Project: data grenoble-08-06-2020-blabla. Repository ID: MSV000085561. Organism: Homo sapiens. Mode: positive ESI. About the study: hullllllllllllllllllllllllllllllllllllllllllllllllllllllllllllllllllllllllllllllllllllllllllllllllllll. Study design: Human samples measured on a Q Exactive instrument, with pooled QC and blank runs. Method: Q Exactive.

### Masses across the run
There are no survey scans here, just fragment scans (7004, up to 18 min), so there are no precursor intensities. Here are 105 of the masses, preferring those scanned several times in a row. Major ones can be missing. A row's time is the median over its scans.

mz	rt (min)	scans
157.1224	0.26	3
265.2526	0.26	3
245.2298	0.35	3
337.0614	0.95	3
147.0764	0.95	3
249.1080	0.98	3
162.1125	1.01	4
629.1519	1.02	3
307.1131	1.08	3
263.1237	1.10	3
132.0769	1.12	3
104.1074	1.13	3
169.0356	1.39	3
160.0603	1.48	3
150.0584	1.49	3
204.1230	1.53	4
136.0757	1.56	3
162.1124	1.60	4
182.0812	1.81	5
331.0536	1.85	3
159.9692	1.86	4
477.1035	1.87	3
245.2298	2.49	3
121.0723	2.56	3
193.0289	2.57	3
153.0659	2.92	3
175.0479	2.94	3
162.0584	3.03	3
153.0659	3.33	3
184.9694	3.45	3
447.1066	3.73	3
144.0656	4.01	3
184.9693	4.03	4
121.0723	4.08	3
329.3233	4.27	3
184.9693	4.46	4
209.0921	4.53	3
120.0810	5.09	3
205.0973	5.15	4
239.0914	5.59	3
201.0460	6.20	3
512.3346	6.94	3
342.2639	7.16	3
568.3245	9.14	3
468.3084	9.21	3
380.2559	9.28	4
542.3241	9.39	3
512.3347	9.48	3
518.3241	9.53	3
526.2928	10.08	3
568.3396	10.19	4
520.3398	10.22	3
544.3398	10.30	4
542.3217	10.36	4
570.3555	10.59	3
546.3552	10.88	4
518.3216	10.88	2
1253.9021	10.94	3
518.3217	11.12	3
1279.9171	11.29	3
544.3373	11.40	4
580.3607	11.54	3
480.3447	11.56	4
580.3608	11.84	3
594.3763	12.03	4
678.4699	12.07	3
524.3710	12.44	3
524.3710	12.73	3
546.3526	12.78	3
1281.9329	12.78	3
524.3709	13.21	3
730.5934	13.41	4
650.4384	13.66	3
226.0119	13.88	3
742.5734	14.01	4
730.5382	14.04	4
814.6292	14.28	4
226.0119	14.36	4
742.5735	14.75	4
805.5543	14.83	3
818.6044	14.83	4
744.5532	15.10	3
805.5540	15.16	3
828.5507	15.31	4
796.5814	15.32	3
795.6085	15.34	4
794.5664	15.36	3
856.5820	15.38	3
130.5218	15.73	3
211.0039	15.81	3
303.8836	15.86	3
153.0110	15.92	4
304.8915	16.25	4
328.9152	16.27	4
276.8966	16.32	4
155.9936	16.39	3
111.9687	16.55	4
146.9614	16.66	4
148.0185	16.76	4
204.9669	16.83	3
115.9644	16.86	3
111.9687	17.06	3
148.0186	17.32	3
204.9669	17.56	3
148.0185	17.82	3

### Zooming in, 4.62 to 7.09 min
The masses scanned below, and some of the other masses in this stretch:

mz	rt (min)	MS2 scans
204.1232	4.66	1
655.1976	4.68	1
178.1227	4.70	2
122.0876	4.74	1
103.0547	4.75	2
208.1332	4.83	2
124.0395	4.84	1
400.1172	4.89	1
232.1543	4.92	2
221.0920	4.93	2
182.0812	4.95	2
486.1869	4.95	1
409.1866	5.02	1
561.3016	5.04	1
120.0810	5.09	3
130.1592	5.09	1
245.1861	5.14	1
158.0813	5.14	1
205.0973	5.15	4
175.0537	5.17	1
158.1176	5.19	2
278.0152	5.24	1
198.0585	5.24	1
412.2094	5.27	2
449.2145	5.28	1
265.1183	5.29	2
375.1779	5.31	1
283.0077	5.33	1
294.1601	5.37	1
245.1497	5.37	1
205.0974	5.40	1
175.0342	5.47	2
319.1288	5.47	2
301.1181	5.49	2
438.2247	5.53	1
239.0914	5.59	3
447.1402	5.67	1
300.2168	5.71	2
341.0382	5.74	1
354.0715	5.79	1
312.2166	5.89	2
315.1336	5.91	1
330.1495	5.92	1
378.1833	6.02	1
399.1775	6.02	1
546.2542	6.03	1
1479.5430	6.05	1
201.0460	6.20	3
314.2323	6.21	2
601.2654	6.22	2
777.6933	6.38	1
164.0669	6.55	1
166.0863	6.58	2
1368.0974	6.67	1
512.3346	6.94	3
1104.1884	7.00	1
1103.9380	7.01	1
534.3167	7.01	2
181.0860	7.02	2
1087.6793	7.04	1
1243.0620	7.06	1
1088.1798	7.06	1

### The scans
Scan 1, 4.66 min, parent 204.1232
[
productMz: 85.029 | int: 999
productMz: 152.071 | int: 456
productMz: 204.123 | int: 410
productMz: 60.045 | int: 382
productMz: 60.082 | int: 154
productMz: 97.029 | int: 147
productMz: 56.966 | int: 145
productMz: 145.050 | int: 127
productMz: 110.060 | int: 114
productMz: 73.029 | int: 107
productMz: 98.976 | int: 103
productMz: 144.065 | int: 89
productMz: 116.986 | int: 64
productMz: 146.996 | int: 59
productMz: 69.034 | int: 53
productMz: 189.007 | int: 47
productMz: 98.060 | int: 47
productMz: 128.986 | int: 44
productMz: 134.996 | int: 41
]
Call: Fragments: 152.071 C8H10NO2+, 85.029 C4H5O2+, 60.082 C3H10N+, 60.045 C2H6NO+. Tentatively Acetylcarnitine, CC(=O)OC(CC(=O)O)C[N+](C)(C)C (C9H18NO4, [M]+).
Candidates for C9H18NO4 [M]+, with the chance of each:
- Acetylcarnitine, CC(=O)OC(CC(=O)O)C[N+](C)(C)C: 0.58
- other: 0.42

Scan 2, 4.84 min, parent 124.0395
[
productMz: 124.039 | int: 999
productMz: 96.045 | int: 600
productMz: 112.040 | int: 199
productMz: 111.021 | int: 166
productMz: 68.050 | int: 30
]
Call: Fragment formulas: 96.045 C5H6NO+, 68.050 C4H6N+. C6H6NO2+; most likely C6H5NO2 as [M+H]+. No structure assigned. Class: Pyridines and derivatives.
Candidates for C6H5NO2 [M+H]+, with the chance of each:
- 5-hydroxypyridine-2-carbaldehyde, O=Cc1ccc(O)cn1: 0.12
- other: 0.88

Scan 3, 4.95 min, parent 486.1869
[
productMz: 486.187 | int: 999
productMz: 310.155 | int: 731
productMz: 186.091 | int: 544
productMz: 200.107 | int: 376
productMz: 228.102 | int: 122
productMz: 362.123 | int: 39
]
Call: Assigned product ions: 200.107 C13H14NO+, 186.091 C12H12NO+. Composition C24H28N3O8+; not identified further.

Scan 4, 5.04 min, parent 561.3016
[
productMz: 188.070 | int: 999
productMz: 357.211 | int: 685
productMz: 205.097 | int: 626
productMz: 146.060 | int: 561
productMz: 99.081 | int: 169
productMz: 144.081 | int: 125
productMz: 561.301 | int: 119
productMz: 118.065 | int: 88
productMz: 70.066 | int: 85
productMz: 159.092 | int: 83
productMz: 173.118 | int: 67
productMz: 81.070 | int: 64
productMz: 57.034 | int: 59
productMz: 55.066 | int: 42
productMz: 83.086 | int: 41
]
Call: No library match. No confident formula. By mass alone: 159.092 C10H11N2+, 144.081 C10H10N+, 118.065 C8H8N+, 99.081 C6H11O+, 70.066 C4H8N+.

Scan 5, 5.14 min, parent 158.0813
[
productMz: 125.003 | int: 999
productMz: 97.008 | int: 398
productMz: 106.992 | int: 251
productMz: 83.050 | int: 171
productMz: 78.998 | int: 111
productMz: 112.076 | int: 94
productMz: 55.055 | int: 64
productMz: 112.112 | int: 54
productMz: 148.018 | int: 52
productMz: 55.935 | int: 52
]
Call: Peaks explained: 112.076 C6H10NO+, 83.050 C5H7O+, 55.055 C4H7+. Composition C7H12NO3+; not identified further. Much of the strong signal is not assigned to this ion.

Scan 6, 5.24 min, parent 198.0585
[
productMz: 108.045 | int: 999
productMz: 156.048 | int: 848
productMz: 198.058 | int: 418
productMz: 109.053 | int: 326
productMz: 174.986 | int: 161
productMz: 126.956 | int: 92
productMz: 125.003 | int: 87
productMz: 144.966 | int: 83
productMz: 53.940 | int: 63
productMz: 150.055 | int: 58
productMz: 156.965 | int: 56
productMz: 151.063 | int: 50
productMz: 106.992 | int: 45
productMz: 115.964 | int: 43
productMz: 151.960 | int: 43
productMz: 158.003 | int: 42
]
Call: Composition C9H12NO2S+; not identified further. A better scan would help confirm this.

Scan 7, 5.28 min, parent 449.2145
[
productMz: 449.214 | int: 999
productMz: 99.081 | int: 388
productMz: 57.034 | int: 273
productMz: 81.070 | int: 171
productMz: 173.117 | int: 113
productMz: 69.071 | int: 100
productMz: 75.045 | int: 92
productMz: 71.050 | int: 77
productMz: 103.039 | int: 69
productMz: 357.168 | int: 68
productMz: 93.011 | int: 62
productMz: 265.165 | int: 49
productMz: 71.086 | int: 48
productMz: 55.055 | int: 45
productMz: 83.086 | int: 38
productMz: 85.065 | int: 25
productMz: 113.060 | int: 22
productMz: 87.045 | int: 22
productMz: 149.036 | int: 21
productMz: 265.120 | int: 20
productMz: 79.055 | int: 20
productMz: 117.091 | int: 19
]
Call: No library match. No confident formula. By mass alone: 99.081 C6H11O+, 81.070 C6H9+, 75.045 C3H7O2+, 71.050 C4H7O+, 69.071 C5H9+.

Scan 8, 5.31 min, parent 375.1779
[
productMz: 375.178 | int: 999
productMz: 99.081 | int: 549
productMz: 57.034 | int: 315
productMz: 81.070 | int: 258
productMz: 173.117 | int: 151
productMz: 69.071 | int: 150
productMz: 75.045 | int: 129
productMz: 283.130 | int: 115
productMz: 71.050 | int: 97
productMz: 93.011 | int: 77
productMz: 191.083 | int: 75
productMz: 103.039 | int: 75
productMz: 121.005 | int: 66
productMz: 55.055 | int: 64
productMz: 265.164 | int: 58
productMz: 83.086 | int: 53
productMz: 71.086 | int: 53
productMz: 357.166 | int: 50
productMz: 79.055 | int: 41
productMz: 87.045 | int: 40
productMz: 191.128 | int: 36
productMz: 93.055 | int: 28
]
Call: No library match. No confident formula. By mass alone: 99.081 C6H11O+, 81.070 C6H9+, 75.045 C3H7O2+, 71.050 C4H7O+, 69.071 C5H9+.

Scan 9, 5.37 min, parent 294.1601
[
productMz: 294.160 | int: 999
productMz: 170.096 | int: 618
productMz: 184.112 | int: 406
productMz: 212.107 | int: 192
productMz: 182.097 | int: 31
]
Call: Fragments: 212.107 C14H14NO+, 184.112 C13H14N+, 182.097 C13H12N+, 170.096 C12H12N+. Likely ondansetron, Cc1nccn1CC1CCc2c(c3ccccc3n2C)C1=O (C18H19N3O, [M+H]+). Class: Indoles and derivatives.
Candidates for C18H19N3O [M+H]+, with the chance of each:
- ondansetron, Cc1nccn1CC1CCc2c(c3ccccc3n2C)C1=O: 0.82
- other: 0.18

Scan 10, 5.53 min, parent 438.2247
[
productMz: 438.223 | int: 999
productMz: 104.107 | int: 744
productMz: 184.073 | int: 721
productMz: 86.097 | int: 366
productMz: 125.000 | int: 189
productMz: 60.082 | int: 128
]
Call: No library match. Candidate ion formulas, none certain: C19H37NO8P+, score 0.81; C24H33NNaO5+, score 0.19. If right, neutral C19H36NO8P, [M+H]+. If C19H37NO8P+: assigned product ions: 184.073 C5H15NO4P+, 125.000 C2H6O4P+, 104.107 C5H14NO+, 86.097 C5H12N+.

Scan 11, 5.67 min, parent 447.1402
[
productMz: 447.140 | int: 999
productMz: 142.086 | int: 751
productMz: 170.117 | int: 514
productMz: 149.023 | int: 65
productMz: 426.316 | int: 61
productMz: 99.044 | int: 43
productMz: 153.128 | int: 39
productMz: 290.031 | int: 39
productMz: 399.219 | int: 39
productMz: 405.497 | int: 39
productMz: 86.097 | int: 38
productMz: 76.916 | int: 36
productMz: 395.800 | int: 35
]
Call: Fragments: 170.117 C9H16NO2+, 149.023 C8H5O3+, 142.086 C7H12NO2+, 99.044 C5H7O2+. Likely CS(=O)(=O)c1ccc2c(c1)N(CCCN1CCC(C(=O)O)CC1)c1ccccc1S2 (C22H26N2O4S2, [M+H]+).
Candidates for C22H26N2O4S2 [M+H]+, with the chance of each:
- CS(=O)(=O)c1ccc2c(c1)N(CCCN1CCC(C(=O)O)CC1)c1ccccc1S2: 0.71
- other: 0.29

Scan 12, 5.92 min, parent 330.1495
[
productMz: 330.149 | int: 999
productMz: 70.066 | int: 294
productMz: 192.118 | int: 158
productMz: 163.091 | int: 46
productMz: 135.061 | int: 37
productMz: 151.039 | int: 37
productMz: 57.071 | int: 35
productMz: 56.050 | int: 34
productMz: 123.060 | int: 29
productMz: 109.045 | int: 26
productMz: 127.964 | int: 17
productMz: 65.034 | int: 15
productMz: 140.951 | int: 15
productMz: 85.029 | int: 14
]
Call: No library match. No confident formula. By mass alone: 70.066 C4H8N+, 56.050 C3H6N+.

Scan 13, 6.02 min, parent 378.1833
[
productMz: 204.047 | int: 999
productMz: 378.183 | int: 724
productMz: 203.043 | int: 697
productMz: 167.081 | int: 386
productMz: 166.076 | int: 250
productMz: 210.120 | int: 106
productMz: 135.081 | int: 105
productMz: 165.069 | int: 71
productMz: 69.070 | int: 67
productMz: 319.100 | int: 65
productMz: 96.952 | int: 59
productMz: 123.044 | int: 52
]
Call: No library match. No confident formula. By mass alone: 135.081 C9H11O+, 123.044 C7H7O2+, 69.070 C5H9+.

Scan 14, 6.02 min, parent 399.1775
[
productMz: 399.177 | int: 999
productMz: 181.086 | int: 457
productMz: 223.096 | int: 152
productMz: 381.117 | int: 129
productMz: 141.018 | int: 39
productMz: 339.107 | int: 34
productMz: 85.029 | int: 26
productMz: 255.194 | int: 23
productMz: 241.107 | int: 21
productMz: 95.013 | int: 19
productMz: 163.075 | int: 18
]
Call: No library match. No confident formula. By mass alone: 85.029 C4H5O2+.

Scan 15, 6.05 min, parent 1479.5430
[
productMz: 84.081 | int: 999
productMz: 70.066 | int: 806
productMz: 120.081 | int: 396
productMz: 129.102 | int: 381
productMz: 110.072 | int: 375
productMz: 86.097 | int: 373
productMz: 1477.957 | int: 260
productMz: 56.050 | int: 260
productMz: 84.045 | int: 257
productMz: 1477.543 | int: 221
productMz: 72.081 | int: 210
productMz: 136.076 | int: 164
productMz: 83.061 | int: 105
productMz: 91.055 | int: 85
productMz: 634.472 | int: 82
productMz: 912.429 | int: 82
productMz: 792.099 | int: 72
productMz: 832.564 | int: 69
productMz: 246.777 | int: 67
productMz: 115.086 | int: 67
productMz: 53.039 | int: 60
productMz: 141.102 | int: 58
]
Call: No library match. No confident formula. By mass alone: 129.102 C6H13N2O+, 120.081 C8H10N+, 110.072 C5H8N3+, 84.081 C5H10N+, 70.066 C4H8N+.

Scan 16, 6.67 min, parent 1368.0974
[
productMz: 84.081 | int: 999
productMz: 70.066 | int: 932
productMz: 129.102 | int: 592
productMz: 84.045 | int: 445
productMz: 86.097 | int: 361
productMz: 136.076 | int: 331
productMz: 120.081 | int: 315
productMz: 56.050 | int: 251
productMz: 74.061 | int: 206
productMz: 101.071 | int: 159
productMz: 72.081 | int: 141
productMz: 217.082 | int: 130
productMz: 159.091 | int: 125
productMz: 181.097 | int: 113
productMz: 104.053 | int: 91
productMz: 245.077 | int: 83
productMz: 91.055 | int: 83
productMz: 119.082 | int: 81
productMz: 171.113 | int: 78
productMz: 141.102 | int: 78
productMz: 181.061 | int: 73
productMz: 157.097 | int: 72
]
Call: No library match. No confident formula. By mass alone: 129.102 C6H13N2O+, 86.097 C5H12N+, 84.081 C5H10N+, 84.045 C4H6NO+, 70.066 C4H8N+.

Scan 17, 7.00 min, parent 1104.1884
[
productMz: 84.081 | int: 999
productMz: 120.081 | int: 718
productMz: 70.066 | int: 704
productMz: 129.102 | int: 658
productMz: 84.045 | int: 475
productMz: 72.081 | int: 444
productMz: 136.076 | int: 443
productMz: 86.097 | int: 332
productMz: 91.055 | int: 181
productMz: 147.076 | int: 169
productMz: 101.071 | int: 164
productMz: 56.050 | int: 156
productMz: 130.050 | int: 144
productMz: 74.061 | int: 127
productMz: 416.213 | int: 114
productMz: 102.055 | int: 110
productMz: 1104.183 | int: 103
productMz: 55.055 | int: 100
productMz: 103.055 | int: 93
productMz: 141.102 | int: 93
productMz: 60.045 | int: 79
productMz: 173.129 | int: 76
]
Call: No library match. No confident formula. By mass alone: 129.102 C6H13N2O+, 120.081 C8H10N+, 84.081 C5H10N+, 84.045 C4H6NO+, 70.066 C4H8N+.

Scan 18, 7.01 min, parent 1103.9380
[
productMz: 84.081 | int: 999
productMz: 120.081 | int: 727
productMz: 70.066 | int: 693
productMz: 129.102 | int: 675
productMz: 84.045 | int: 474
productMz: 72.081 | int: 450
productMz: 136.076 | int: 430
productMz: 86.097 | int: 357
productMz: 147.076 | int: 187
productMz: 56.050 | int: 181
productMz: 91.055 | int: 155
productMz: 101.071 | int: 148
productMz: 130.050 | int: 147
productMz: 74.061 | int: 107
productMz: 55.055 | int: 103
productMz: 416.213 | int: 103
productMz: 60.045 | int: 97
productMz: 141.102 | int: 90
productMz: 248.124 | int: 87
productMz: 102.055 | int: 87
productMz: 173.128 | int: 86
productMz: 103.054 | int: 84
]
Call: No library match. No confident formula. By mass alone: 129.102 C6H13N2O+, 120.081 C8H10N+, 84.081 C5H10N+, 84.045 C4H6NO+, 70.066 C4H8N+.

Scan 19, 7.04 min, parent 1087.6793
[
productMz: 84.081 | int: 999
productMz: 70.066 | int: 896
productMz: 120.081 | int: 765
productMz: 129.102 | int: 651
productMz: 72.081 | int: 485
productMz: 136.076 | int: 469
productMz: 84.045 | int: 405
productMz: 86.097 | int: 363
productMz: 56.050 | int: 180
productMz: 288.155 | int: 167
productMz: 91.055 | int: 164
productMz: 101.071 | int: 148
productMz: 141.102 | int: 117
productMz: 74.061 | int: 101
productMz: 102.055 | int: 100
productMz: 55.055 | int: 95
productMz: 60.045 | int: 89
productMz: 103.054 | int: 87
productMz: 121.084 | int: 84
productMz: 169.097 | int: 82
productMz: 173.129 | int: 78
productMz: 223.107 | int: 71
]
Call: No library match. No confident formula. By mass alone: 129.102 C6H13N2O+, 120.081 C8H10N+, 84.081 C5H10N+, 72.081 C4H10N+, 70.066 C4H8N+.

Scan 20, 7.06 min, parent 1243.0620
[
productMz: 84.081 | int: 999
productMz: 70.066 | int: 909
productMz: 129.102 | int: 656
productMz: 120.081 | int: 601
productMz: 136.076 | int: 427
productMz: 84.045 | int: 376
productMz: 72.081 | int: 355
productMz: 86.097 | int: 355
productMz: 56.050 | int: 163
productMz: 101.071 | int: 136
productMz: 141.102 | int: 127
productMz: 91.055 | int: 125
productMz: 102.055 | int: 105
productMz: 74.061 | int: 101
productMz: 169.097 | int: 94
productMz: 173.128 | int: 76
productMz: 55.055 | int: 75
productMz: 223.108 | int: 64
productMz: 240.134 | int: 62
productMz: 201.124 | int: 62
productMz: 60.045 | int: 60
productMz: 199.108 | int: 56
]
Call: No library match. No confident formula. By mass alone: 136.076 C8H10NO+, 129.102 C6H13N2O+, 120.081 C8H10N+, 84.081 C5H10N+, 70.066 C4H8N+.

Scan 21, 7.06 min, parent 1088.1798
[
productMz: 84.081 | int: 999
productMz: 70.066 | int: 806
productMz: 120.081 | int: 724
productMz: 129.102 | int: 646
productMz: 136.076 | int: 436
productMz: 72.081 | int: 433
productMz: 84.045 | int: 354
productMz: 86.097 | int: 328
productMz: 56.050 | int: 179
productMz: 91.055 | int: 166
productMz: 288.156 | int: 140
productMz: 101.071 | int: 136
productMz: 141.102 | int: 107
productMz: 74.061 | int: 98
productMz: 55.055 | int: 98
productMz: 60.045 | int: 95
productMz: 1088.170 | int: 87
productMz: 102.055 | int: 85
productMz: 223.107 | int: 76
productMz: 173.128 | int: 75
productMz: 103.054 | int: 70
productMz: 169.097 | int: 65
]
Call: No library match. No confident formula. By mass alone: 136.076 C8H10NO+, 129.102 C6H13N2O+, 120.081 C8H10N+, 84.081 C5H10N+, 70.066 C4H8N+.

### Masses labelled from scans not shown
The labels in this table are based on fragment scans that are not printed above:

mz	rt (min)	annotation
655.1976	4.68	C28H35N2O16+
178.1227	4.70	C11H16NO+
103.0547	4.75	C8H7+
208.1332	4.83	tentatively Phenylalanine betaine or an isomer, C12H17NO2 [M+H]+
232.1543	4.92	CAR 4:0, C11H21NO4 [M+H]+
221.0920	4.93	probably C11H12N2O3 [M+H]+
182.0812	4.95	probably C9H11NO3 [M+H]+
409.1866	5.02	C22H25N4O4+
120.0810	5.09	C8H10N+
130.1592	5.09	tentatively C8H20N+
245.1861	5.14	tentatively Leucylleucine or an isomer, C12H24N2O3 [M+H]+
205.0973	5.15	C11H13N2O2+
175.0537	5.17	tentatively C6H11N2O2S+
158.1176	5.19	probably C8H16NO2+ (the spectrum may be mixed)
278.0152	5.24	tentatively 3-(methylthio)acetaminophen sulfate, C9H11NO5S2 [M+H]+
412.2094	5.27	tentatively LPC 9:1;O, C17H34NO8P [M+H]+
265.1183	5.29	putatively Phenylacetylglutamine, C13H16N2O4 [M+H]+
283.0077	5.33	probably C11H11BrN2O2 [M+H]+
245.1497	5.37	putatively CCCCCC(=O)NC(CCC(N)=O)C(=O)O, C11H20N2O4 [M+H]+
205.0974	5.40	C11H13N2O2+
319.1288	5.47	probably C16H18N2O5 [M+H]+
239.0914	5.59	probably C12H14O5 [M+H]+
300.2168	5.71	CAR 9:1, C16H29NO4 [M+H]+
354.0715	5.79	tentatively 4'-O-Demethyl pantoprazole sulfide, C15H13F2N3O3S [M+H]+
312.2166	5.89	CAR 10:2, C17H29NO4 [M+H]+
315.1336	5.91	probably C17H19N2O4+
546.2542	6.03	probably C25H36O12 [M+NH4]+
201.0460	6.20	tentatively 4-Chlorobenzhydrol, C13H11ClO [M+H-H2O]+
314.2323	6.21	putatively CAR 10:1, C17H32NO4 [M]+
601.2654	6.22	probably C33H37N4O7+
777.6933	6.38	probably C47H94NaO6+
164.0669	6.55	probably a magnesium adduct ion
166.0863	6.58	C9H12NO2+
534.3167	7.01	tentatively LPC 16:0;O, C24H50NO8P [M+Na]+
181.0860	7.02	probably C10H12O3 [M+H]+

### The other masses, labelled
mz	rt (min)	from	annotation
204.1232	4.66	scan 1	tentatively Acetylcarnitine, C9H18NO4 [M]+
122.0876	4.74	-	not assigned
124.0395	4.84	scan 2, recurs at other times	probably C6H5NO2 [M+H]+ (perhaps background, or a peak's tail)
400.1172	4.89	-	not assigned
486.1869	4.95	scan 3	C24H28N3O8+
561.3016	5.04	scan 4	not assigned
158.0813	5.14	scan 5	probably C7H12NO3+ (the spectrum may be mixed)
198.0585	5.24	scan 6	probably C9H12NO2S+
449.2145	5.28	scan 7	not assigned
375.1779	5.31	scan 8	not assigned
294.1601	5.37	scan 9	likely ondansetron, C18H19N3O [M+H]+
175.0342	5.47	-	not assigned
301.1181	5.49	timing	probably [M+H-H2O]+ of the molecule that gives 319.1288 (C16H18N2O5)
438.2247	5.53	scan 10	not assigned
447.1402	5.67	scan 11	likely CS(=O)(=O)c1ccc2c(c1)N(CCCN1CCC(C(=O)O)CC1)c1ccccc1S2, C22H26N2O4S2 [M+H]+
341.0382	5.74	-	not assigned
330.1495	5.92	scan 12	not assigned
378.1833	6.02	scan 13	not assigned
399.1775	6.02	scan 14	not assigned
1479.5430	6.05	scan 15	not assigned
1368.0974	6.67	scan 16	not assigned
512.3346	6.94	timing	probably [M+H]+ of the molecule that gives 534.3167 (tentatively LPC 16:0;O)
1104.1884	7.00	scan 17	not assigned
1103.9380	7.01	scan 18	not assigned
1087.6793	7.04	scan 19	not assigned
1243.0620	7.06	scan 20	not assigned
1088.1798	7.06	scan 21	not assigned

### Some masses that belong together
- At 5.47 min, 2 masses probably come from one molecule, C16H18N2O5: 319.1288 [M+H]+ and 301.1181 [M+H-H2O]+.
- At 7.01 min, 2 masses probably come from one molecule, tentatively LPC 16:0;O (C24H50NO8P): 534.3167 [M+Na]+ and 512.3346 [M+H]+.